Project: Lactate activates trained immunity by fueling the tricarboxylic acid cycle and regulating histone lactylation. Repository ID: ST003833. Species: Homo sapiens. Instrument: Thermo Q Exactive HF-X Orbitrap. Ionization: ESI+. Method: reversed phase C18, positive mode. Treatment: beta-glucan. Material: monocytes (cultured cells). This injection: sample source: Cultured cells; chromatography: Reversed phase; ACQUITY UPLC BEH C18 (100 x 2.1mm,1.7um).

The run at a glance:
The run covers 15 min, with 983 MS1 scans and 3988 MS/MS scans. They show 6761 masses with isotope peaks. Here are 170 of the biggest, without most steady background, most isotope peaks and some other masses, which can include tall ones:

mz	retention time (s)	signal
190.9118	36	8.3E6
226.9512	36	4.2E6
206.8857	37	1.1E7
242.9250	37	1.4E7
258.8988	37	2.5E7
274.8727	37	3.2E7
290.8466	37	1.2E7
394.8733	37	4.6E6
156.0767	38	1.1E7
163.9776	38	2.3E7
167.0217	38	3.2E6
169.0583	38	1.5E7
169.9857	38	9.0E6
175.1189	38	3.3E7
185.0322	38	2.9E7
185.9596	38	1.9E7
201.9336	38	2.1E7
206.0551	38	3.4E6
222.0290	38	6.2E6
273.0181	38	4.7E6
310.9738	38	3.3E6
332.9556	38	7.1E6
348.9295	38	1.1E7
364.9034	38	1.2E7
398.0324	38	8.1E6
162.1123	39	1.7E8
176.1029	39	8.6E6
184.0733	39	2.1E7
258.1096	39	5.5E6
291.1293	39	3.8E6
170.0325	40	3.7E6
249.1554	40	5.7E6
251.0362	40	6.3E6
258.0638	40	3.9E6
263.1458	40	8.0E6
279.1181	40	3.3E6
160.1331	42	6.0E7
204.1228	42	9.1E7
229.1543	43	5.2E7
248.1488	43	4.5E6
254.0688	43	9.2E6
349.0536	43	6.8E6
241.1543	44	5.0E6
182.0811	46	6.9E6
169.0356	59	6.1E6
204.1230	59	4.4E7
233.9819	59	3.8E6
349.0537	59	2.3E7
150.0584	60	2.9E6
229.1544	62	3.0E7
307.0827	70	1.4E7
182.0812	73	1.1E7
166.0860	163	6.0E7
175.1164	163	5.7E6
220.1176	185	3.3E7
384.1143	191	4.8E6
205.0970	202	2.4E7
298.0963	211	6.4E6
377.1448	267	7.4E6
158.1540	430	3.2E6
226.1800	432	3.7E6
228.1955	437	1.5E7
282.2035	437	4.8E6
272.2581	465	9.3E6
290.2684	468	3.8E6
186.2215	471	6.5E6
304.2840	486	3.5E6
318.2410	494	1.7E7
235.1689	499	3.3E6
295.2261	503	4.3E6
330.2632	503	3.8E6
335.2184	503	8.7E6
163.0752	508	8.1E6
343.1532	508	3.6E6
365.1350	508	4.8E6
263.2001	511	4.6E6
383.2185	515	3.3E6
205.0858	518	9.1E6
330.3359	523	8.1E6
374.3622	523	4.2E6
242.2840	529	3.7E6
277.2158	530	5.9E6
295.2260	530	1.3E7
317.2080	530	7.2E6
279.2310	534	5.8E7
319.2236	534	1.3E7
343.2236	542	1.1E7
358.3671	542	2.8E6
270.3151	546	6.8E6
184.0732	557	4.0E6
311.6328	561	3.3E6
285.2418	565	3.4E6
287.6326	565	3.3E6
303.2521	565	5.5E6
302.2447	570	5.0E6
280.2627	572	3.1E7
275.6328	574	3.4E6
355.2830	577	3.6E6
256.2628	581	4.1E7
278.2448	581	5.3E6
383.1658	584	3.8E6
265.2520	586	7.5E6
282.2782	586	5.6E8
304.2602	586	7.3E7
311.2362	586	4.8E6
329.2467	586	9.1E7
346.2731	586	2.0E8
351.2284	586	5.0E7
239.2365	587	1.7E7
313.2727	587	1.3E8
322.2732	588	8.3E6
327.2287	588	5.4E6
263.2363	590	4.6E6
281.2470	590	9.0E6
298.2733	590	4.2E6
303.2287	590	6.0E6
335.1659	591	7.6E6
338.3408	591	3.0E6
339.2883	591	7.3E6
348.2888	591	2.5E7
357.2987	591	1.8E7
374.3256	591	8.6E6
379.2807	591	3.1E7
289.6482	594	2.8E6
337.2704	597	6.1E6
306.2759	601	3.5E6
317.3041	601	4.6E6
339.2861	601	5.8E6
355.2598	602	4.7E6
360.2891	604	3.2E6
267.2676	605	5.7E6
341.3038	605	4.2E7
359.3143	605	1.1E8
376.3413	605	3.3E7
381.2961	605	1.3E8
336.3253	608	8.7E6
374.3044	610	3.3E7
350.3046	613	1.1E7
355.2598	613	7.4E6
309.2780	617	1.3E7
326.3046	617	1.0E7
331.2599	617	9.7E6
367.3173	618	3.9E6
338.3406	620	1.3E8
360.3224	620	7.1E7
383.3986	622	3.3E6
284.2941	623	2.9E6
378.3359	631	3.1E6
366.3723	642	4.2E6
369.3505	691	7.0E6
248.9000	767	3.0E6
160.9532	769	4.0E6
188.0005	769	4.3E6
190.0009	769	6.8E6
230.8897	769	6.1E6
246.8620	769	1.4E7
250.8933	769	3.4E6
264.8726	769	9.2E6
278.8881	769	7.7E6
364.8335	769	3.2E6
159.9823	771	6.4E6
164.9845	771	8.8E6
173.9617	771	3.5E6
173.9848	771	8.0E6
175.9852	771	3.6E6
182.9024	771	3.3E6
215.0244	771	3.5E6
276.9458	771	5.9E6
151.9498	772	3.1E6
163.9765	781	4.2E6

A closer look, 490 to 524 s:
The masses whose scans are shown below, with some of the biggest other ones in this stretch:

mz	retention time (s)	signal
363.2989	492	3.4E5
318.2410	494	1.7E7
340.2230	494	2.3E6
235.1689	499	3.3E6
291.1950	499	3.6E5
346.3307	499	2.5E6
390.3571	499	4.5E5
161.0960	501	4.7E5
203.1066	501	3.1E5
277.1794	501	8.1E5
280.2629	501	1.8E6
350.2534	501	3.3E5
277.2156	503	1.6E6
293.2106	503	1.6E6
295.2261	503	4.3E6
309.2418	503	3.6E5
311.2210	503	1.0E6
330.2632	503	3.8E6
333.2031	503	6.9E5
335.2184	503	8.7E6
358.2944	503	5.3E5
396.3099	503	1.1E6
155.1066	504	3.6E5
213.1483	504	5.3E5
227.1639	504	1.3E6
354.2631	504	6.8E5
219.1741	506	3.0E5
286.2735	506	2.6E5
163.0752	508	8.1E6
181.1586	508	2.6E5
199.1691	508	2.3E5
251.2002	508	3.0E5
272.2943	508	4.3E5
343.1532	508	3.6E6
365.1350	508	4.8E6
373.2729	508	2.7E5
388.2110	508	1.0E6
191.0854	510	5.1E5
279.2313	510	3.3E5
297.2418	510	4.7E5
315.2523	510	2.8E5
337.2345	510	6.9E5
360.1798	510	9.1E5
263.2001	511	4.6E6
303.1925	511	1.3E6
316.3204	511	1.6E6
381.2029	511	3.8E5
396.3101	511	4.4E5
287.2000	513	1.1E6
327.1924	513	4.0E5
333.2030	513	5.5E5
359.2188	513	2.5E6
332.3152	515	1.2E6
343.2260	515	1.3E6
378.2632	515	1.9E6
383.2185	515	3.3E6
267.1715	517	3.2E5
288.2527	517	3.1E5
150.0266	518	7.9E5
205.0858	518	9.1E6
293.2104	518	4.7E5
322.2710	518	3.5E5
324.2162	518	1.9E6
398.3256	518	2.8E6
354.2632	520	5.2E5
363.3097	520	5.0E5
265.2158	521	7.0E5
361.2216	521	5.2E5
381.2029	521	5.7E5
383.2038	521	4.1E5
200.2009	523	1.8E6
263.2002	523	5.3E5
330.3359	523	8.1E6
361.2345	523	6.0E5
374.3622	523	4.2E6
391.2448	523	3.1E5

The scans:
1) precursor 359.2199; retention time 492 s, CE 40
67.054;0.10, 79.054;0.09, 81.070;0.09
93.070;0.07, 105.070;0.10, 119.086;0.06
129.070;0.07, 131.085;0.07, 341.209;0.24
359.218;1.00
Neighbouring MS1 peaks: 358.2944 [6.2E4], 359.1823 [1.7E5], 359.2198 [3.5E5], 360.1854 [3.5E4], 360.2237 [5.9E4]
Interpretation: Composition C20H32NaO4+; not identified further. This scan alone may not settle the call. Estimated probability 0.97.
Assigned peaks: 67.054 C5H7+; 79.054 C6H7+; 81.070 C6H9+; 93.070 C7H9+; 105.070 C8H9+; 119.086 C9H11+; 129.070 C10H9+; 131.085 C10H11+; 341.209 C20H30NaO3+; 359.218 C20H32NaO4+ (precursor)

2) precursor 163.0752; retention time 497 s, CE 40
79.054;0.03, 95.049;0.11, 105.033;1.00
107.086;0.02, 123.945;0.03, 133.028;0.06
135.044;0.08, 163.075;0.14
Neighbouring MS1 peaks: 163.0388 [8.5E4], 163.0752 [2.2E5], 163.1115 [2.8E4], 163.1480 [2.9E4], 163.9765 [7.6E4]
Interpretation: Composition C10H11O2+; not identified further. Estimated probability 1.00.
Candidates for C10H10O2 [M+H]+, with the chance of each: Allyl benzoate, C=CCOC(=O)c1ccccc1: 0.29; Benzoylacetone, CC(=O)CC(=O)c1ccccc1: 0.05; not listed: 0.66
Assigned peaks: 95.049 C6H7O+; 105.033 C7H5O+; 133.028 C8H5O2+; 135.044 C8H7O2+; 163.075 C10H11O2+ (precursor)

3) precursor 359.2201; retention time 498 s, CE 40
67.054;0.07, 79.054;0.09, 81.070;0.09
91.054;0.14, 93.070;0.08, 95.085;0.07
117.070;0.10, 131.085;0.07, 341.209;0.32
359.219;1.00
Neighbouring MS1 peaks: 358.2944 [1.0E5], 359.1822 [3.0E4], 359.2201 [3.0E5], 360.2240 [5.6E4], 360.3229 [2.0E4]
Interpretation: Mass differences fit H2O to 341.209. Small ions: 131.085 C10H11+, 117.070 C9H9+, 95.085 C7H11+, 93.070 C7H9+, 91.054 C7H7+, 81.070 C6H9+, 79.054 C6H7+, 67.054 C5H7+. Often a marker: 91.054 (benzyl or tropylium); isomers are possible.

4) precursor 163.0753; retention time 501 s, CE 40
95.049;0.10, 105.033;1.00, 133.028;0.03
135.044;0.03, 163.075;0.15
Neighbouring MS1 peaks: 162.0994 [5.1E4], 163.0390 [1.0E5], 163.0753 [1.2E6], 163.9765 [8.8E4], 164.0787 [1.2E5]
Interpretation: Composition C10H11O2+; not identified further. Estimated probability 1.00.
Assigned peaks: 95.049 C6H7O+; 105.033 C7H5O+; 163.075 C10H11O2+ (precursor)

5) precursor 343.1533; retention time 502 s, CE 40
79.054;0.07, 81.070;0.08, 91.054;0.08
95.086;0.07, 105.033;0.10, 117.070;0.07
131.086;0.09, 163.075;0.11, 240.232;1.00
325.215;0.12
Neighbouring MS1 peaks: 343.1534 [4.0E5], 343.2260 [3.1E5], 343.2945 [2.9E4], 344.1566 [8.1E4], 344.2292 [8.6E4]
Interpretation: Ion formula probably C20H23O5+. Some main peaks are unassigned, so the spectrum may be mixed.

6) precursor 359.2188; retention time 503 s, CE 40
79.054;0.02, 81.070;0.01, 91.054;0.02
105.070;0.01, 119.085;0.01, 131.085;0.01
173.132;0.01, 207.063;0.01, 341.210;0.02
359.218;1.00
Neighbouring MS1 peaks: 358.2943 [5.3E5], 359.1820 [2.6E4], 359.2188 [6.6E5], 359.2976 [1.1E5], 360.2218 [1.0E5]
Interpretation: Likely formula C20H32O4 ([M+Na]+, ion C20H32NaO4+). Estimated probability 0.98.
Assigned peaks: 79.054 C6H7+; 81.070 C6H9+; 91.054 C7H7+; 105.070 C8H9+; 119.085 C9H11+; 131.085 C10H11+; 173.132 C13H17+; 207.063 C9H12NaO4+; 341.210 C20H30NaO3+; 359.218 C20H32NaO4+ (precursor)

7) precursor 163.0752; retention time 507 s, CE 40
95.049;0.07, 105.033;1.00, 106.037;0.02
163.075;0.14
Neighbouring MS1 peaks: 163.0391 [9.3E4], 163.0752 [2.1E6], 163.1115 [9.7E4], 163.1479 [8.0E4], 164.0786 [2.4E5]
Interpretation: Likely formula C10H10O2 ([M+H]+, ion C10H11O2+). Estimated probability 0.72.
Candidates for C10H10O2 [M+H]+, with the chance of each: Allyl benzoate, C=CCOC(=O)c1ccccc1: 0.31; Benzoylacetone, CC(=O)CC(=O)c1ccccc1: 0.19; 1-(7-methoxycyclohepta-1,3,4,6-tetraen-1-yl)ethanone, COC1=CC=C=CC=C1C(C)=O: 0.16; not listed: 0.34
Assigned peaks: 95.049 C6H7O+; 105.033 C7H5O+; 163.075 C10H11O2+ (precursor)

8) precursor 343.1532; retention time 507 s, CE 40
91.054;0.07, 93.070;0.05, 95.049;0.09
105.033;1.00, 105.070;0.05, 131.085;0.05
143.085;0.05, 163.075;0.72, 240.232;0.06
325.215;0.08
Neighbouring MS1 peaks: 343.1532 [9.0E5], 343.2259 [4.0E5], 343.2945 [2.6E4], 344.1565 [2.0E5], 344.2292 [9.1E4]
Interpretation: Composition C20H23O5+; not identified further. Estimated probability 0.99. Likely class: Benzene and substituted derivatives.
Assigned peaks: 91.054 C7H7+; 93.070 C7H9+; 95.049 C6H7O+; 105.033 C7H5O+; 105.070 C8H9+; 131.085 C10H11+; 143.085 C11H11+; 163.075 C10H11O2+

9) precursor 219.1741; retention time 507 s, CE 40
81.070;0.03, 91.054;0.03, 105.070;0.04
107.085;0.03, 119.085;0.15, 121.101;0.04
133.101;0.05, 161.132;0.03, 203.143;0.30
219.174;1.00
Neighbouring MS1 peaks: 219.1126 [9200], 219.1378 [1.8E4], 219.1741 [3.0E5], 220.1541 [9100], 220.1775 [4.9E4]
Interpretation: Composition C15H23O+; not identified further. Estimated probability 1.00.
Assigned peaks: 81.070 C6H9+; 91.054 C7H7+; 105.070 C8H9+; 107.085 C8H11+; 119.085 C9H11+; 121.101 C9H13+; 133.101 C10H13+; 161.132 C12H17+; 203.143 C14H19O+; 219.174 C15H23O+ (precursor)

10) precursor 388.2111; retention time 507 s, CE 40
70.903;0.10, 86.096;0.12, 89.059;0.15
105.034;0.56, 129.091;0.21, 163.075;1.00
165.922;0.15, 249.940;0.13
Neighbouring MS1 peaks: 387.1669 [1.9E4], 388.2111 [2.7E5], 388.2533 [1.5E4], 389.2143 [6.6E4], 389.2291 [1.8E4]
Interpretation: Ion formula probably C22H30NO5+. Estimated probability 0.90.
Assigned peaks: 105.034 C7H5O+; 129.091 C7H13O2+; 163.075 C10H11O2+

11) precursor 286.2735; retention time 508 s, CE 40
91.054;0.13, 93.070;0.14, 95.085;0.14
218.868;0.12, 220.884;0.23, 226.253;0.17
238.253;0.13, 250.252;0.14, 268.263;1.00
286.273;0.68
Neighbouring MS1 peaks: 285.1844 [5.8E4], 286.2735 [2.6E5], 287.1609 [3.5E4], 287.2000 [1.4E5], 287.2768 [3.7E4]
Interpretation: Likely formula C17H35NO2 ([M+H]+, ion C17H36NO2+). Estimated probability 0.95.
Assigned peaks: 91.054 C7H7+; 93.070 C7H9+; 95.085 C7H11+; 226.253 C15H32N+; 238.253 C16H32N+; 250.252 C17H32N+; 268.263 C17H34NO+; 286.273 C17H36NO2+ (precursor)

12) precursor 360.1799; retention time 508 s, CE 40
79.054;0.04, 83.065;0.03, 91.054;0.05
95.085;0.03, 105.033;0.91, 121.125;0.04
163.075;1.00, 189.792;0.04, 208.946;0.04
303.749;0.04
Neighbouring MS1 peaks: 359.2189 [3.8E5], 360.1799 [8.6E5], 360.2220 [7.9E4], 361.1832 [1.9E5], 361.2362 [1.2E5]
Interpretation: [M+NH4]+ of C20H22O5; best candidate, uncertain: Di(propylene glycol) dibenzoate, CC(COCC(C)OC(=O)c1ccccc1)OC(=O)c1ccccc1. Estimated probability 0.61.
Candidates for C20H22O5 [M+NH4]+, with the chance of each: Di(propylene glycol) dibenzoate, CC(COCC(C)OC(=O)c1ccccc1)OC(=O)c1ccccc1: 0.61; 2-(2-benzoyloxypropoxy)propyl benzoate, CC(COC(=O)c1ccccc1)OCC(C)OC(=O)c1ccccc1: 0.14; 2-(1-benzoyloxypropan-2-yloxy)propyl benzoate, CC(COC(=O)c1ccccc1)OC(C)COC(=O)c1ccccc1: 0.06; 3-(3-benzoyloxypropoxy)propyl benzoate, O=C(OCCCOCCCOC(=O)c1ccccc1)c1ccccc1: 0.04; not listed: 0.15
Assigned peaks: 91.054 C7H7+; 105.033 C7H5O+; 163.075 C10H11O2+

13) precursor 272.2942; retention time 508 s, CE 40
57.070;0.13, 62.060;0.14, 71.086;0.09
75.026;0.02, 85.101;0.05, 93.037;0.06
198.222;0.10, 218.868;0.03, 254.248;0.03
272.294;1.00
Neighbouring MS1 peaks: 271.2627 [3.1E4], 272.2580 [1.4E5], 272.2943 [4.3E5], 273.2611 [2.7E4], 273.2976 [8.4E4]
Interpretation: Likely formula C17H37NO ([M+H]+, ion C17H38NO+). Estimated probability 0.92.
Candidates for C17H37NO [M+H]+, with the chance of each: CCCCCCCCCCCCCC(C)NCCO (in silico): 0.12; 2-pentadecoxyethanamine, CCCCCCCCCCCCCCCOCCN: 0.10; not listed: 0.78
Assigned peaks: 57.070 C4H9+; 62.060 C2H8NO+; 71.086 C5H11+; 85.101 C6H13+; 198.222 C13H28N+; 272.294 C17H38NO+ (precursor)

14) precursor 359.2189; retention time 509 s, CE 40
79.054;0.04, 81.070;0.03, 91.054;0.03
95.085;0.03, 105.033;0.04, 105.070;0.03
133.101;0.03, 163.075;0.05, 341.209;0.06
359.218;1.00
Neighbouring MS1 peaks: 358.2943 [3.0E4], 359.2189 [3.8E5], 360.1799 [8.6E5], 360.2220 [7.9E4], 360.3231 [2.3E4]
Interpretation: Ion formula probably C20H32NaO4+. Estimated probability 0.84.
Assigned peaks: 79.054 C6H7+; 81.070 C6H9+; 91.054 C7H7+; 95.085 C7H11+; 105.033 C7H5O+; 105.070 C8H9+; 133.101 C10H13+; 163.075 C10H11O2+; 341.209 C20H30NaO3+; 359.218 C20H32NaO4+ (precursor)

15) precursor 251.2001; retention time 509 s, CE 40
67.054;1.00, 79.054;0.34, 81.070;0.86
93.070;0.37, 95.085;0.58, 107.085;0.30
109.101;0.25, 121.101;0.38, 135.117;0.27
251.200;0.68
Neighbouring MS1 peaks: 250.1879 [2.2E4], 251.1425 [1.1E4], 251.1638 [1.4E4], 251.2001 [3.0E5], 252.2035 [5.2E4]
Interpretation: Composition C16H27O2+; not identified further. Estimated probability 1.00.
Assigned peaks: 67.054 C5H7+; 79.054 C6H7+; 81.070 C6H9+; 93.070 C7H9+; 95.085 C7H11+; 107.085 C8H11+; 109.101 C8H13+; 121.101 C9H13+; 135.117 C10H15+; 251.200 C16H27O2+ (precursor)

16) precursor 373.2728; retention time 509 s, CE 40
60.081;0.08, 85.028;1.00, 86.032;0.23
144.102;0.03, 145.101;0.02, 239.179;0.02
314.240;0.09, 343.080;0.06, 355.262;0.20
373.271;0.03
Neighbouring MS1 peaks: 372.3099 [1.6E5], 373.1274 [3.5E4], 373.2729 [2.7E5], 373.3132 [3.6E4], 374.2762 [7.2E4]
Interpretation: Composition C24H37O3+; not identified further. Estimated probability 0.92.
Assigned peaks: 85.028 C4H5O2+; 355.262 C24H35O2+; 373.271 C24H37O3+ (precursor)

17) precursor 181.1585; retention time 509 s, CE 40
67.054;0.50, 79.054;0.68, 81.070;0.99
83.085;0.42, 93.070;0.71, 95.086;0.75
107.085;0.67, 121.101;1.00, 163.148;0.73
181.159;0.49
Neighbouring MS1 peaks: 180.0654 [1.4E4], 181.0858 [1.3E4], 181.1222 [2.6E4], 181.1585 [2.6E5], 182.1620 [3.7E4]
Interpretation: Composition C12H21O+; not identified further. Estimated probability 1.00.
Assigned peaks: 67.054 C5H7+; 79.054 C6H7+; 81.070 C6H9+; 83.085 C6H11+; 93.070 C7H9+; 95.086 C7H11+; 107.085 C8H11+; 121.101 C9H13+; 163.148 C12H19+; 181.159 C12H21O+ (precursor)

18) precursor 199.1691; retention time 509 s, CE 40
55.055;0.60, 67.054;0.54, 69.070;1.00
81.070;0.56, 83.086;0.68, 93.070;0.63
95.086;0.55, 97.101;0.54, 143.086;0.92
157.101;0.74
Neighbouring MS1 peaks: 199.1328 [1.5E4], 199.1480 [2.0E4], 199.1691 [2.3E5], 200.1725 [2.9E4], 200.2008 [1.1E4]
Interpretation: Tentatively 5-Dodecanolide, CCCCCCCC1CCCC(=O)O1 or a related isomer (C12H22O2, [M+H]+). Estimated probability 0.52.
Candidates for C12H22O2 [M+H]+, with the chance of each: 5-Dodecanolide, CCCCCCCC1CCCC(=O)O1: 0.25; 7-Hexyloxepan-2-one, CCCCCCC1CCCCC(=O)O1: 0.05; gamma-Dodecalactone, CCCCCCCCC1CCC(=O)O1: 0.04; not listed: 0.66
Assigned peaks: 55.055 C4H7+; 67.054 C5H7+; 69.070 C5H9+; 81.070 C6H9+; 83.086 C6H11+; 93.070 C7H9+; 95.086 C7H11+; 97.101 C7H13+

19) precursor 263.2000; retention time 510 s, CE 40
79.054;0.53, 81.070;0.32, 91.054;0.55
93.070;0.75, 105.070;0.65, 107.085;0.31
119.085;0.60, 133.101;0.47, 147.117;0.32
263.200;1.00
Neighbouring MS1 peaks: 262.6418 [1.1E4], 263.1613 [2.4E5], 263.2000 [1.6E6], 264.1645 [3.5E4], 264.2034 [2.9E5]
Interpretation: Composition C17H27O2+; not identified further. Estimated probability 1.00.
Assigned peaks: 79.054 C6H7+; 81.070 C6H9+; 91.054 C7H7+; 93.070 C7H9+; 105.070 C8H9+; 107.085 C8H11+; 119.085 C9H11+; 133.101 C10H13+; 147.117 C11H15+; 263.200 C17H27O2+ (precursor)

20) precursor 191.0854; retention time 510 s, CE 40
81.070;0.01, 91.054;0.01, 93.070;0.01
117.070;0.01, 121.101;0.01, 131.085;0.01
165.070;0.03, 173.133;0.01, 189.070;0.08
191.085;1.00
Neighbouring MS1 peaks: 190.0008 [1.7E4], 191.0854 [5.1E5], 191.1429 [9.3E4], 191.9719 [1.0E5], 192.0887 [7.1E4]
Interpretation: Ion formula probably C15H11+.

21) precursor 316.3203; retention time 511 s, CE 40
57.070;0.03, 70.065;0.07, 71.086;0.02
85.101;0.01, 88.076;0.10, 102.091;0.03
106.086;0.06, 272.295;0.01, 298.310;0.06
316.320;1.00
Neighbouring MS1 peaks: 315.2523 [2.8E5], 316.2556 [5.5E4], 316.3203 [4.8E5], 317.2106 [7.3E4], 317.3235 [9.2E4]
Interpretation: Level 3: related to the [M+H]+ ion of Lauryldiethanolamine, CCCCCCCCCCCCN(CCO)CCO, with +C3H6 (+42.0470 Da). (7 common, 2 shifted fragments) Formula C19H41NO2, [M+H]+. Likely change: C3H6 more (longer chain).
Assigned peaks: 57.070 C4H9+; 70.065 C4H8N+; 71.086 C5H11+; 85.101 C6H13+; 88.076 C4H10NO+; 102.091 C5H12NO+; 106.086 C4H12NO2+; 272.295 C17H38NO+; 298.310 C19H40NO+; 316.320 C19H42NO2+ (precursor)

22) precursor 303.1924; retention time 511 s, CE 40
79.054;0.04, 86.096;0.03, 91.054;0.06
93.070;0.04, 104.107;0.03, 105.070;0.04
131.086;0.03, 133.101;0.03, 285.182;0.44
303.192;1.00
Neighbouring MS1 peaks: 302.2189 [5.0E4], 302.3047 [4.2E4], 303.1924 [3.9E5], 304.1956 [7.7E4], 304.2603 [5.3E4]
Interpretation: Formula candidates: C17H28NaO3+ 0.15. Mass differences fit H2O to 285.182. Small ions: 133.101 C10H13+, 105.070 C8H9+, 104.107 C5H14NO+, 93.070 C7H9+, 91.054 C7H7+, 86.096 C5H12N+, 79.054 C6H7+.

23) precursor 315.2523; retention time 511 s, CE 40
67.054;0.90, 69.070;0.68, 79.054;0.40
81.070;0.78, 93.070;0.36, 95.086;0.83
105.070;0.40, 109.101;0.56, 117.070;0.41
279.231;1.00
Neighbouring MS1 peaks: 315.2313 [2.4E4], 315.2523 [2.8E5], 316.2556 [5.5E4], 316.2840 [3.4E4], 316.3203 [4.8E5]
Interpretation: Likely formula C18H34O4 ([M+H]+, ion C18H35O4+). Estimated probability 0.82.
Assigned peaks: 67.054 C5H7+; 69.070 C5H9+; 79.054 C6H7+; 81.070 C6H9+; 93.070 C7H9+; 95.086 C7H11+; 105.070 C8H9+; 109.101 C8H13+; 117.070 C9H9+; 279.231 C18H31O2+

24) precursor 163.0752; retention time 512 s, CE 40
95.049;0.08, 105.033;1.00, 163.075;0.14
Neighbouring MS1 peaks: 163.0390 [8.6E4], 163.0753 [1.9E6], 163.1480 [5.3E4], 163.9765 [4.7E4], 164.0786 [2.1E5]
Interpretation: Composition C10H11O2+; not identified further. Estimated probability 1.00.
Assigned peaks: 95.049 C6H7O+; 105.033 C7H5O+; 163.075 C10H11O2+ (precursor)

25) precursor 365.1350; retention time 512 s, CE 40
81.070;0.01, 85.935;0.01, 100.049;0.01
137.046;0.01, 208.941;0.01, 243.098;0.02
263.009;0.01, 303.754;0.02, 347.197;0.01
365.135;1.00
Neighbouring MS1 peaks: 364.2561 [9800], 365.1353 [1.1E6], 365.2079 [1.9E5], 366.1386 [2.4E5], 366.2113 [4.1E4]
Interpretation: Ion formula probably C20H22NaO5+. This ion alone may not settle the call.

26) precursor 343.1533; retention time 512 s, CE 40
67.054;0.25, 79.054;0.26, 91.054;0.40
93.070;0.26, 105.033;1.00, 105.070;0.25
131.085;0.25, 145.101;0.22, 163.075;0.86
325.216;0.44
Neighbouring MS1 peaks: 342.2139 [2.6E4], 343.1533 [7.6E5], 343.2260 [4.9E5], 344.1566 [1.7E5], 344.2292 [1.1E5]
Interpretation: Ion formula probably C20H23O5+. Estimated probability 0.89.
Assigned peaks: 67.054 C5H7+; 79.054 C6H7+; 91.054 C7H7+; 93.070 C7H9+; 105.033 C7H5O+; 105.070 C8H9+; 131.085 C10H11+; 145.101 C11H13+; 163.075 C10H11O2+

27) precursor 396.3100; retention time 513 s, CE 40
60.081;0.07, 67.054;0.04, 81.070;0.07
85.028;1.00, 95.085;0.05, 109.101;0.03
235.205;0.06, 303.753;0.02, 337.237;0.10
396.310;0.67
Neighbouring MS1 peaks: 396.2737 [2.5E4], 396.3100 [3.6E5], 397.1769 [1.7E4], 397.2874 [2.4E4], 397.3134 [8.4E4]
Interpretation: Lipid: CAR 16:2 (C23H41NO4, [M+H]+). The chain is known only by its carbons and double bonds.
Assigned peaks: 60.081 C3H10N+; 67.054 C5H7+; 81.070 C6H9+; 85.028 C4H5O2+; 95.085 C7H11+; 235.205 C16H27O+; 337.237 C20H33O4+; 396.310 C23H42NO4+ (precursor)

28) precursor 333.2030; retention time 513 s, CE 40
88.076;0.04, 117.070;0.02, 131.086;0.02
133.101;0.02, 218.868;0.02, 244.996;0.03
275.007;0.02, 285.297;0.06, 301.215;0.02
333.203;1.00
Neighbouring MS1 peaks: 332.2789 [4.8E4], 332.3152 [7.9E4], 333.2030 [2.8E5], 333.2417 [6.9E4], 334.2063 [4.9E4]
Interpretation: Small ions: 133.101 C10H13+, 131.086 C10H11+, 117.070 C9H9+, 88.076 C4H10NO+.

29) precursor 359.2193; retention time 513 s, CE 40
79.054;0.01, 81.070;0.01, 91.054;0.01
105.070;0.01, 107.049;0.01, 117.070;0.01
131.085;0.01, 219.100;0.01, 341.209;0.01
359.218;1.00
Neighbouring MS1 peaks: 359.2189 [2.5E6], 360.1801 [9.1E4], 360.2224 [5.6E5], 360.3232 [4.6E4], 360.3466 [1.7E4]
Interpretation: Ion formula probably C20H32NaO4+. Estimated probability 0.71.
Assigned peaks: 79.054 C6H7+; 81.070 C6H9+; 91.054 C7H7+; 105.070 C8H9+; 107.049 C7H7O+; 117.070 C9H9+; 131.085 C10H11+; 219.100 C11H16NaO3+; 341.209 C20H30NaO3+; 359.218 C20H32NaO4+ (precursor)

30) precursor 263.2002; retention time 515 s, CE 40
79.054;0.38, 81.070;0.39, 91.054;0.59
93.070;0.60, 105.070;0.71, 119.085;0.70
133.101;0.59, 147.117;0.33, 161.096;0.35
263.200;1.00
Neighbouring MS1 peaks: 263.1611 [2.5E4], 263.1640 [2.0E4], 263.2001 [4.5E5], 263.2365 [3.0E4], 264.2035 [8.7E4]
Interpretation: A weak lead: FA 17:3;O, C17H28O3, [M+H-H2O]+. Estimated probability 0.68.
Assigned peaks: 79.054 C6H7+; 81.070 C6H9+; 91.054 C7H7+; 93.070 C7H9+; 105.070 C8H9+; 119.085 C9H11+; 133.101 C10H13+; 147.117 C11H15+; 161.096 C11H13O+; 263.200 C17H27O2+ (precursor)

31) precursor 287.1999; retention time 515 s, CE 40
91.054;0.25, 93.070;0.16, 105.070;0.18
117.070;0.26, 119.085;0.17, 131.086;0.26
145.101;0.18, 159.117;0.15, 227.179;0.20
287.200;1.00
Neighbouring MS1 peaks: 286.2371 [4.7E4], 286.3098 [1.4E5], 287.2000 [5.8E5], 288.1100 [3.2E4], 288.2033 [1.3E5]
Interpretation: Composition C19H27O2+; not identified further. Estimated probability 1.00.
Assigned peaks: 91.054 C7H7+; 93.070 C7H9+; 105.070 C8H9+; 117.070 C9H9+; 119.085 C9H11+; 131.086 C10H11+; 145.101 C11H13+; 159.117 C12H15+; 227.179 C17H23+; 287.200 C19H27O2+ (precursor)

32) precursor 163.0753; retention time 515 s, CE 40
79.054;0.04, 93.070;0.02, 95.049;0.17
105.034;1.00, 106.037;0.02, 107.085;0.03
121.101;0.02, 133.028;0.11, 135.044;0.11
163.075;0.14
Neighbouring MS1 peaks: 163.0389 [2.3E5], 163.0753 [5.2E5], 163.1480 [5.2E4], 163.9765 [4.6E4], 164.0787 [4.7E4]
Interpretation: Composition C10H11O2+; not identified further. Estimated probability 1.00.
Assigned peaks: 95.049 C6H7O+; 105.034 C7H5O+; 133.028 C8H5O2+; 135.044 C8H7O2+; 163.075 C10H11O2+ (precursor)

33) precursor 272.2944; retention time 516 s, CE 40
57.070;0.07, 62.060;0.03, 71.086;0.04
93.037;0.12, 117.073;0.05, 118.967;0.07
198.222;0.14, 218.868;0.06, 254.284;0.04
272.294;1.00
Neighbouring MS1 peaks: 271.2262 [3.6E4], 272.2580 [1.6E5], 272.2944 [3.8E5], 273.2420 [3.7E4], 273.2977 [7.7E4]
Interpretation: Ion formula probably C17H38NO+.

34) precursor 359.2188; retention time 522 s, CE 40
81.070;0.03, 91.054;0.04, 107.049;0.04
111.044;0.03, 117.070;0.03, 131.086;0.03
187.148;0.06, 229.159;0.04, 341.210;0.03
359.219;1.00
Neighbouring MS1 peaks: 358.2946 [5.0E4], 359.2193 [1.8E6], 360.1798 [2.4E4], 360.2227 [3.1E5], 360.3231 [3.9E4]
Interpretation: Mass differences fit H2O to 341.210. Small ions: 131.086 C10H11+, 117.070 C9H9+, 107.049 C7H7O+, 91.054 C7H7+, 81.070 C6H9+. Often a marker: 91.054 (benzyl or tropylium); isomers are possible.

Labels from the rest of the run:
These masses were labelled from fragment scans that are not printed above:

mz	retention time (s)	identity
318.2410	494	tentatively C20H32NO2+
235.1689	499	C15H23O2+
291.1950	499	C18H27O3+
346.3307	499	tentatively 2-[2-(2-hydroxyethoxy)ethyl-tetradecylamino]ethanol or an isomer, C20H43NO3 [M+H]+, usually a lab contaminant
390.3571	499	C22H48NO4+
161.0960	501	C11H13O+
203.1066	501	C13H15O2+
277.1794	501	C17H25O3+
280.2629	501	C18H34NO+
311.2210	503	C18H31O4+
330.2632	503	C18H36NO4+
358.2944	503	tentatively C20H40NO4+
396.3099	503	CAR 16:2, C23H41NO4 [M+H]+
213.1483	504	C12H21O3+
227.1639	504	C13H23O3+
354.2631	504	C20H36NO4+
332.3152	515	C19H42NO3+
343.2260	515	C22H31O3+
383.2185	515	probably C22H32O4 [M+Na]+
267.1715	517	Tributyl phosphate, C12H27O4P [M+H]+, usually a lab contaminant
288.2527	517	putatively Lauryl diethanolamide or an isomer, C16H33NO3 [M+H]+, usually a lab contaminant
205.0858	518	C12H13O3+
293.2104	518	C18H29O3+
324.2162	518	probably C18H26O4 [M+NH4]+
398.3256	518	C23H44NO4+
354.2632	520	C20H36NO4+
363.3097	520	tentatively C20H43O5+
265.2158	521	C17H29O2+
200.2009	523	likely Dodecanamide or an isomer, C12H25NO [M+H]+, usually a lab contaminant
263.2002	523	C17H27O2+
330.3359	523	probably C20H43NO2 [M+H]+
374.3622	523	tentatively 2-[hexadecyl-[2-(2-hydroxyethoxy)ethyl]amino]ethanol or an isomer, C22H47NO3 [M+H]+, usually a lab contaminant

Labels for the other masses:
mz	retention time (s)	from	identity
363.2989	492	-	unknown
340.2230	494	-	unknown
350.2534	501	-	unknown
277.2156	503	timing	probably [M+H-2H2O]+ of the molecule that gives 330.2632 (C18H32O4)
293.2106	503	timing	probably [M+H-H2O]+ of the molecule that gives 311.2210 (C18H30O4)
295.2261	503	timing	probably [M+H-H2O]+ of the molecule that gives 330.2632 (C18H32O4)
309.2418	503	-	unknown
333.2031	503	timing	probably [M+Na]+ of the molecule that gives 311.2210 (C18H30O4)
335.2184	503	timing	probably [M+Na]+ of the molecule that gives 330.2632 (C18H32O4)
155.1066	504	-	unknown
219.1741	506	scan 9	C15H23O+
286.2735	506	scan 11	probably C17H35NO2 [M+H]+
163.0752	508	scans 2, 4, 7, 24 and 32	probably C10H10O2 [M+H]+
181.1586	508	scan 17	C12H21O+
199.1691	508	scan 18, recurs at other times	tentatively 5-Dodecanolide or an isomer, C12H22O2 [M+H]+ (perhaps background, or a peak's tail)
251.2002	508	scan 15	C16H27O2+
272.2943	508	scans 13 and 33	probably C17H37NO [M+H]+
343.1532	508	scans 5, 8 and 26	tentatively C20H23O5+ (the spectrum may be mixed)
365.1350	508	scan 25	tentatively C20H22NaO5+
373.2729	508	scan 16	C24H37O3+
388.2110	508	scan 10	tentatively C22H30NO5+
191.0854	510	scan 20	tentatively C15H11+
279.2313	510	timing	probably [M+H-2H2O]+ of the molecule that gives 315.2523 (C18H34O4)
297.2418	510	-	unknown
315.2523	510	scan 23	probably C18H34O4 [M+H]+
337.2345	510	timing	probably [M+Na]+ of the molecule that gives 315.2523 (C18H34O4)
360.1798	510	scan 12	tentatively Di(propylene glycol) dibenzoate, C20H22O5 [M+NH4]+, usually a lab contaminant
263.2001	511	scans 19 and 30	tentatively FA 17:3;O, C17H28O3 [M+H-H2O]+
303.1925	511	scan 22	unknown
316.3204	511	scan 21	probably C19H41NO2 [M+H]+
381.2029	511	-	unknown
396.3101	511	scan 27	CAR 16:2, C23H41NO4 [M+H]+
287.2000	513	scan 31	C19H27O2+
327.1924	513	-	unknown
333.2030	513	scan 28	unknown
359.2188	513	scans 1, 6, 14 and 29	probably C20H32O4 [M+Na]+
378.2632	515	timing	probably [M+NH4]+ of the molecule that gives 383.2185 (C22H32O4)
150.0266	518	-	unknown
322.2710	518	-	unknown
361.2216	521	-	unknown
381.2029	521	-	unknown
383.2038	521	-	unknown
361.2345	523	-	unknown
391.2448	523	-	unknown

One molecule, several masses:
- At 503 s, 4 masses probably come from one molecule, C18H32O4: 330.2632 [M+NH4]+, 335.2184 [M+Na]+, 295.2261 [M+H-H2O]+ and 277.2156 [M+H-2H2O]+.
- At 503 s, 3 masses probably come from one molecule, C18H30O4: 311.2210 [M+H]+, 333.2031 [M+Na]+ and 293.2106 [M+H-H2O]+.
- At 510 s, 3 masses probably come from one molecule, C18H34O4: 315.2523 [M+H]+, 337.2345 [M+Na]+ and 279.2313 [M+H-2H2O]+.
- At 515 s, 2 masses probably come from one molecule, C22H32O4: 383.2185 [M+Na]+ and 378.2632 [M+NH4]+.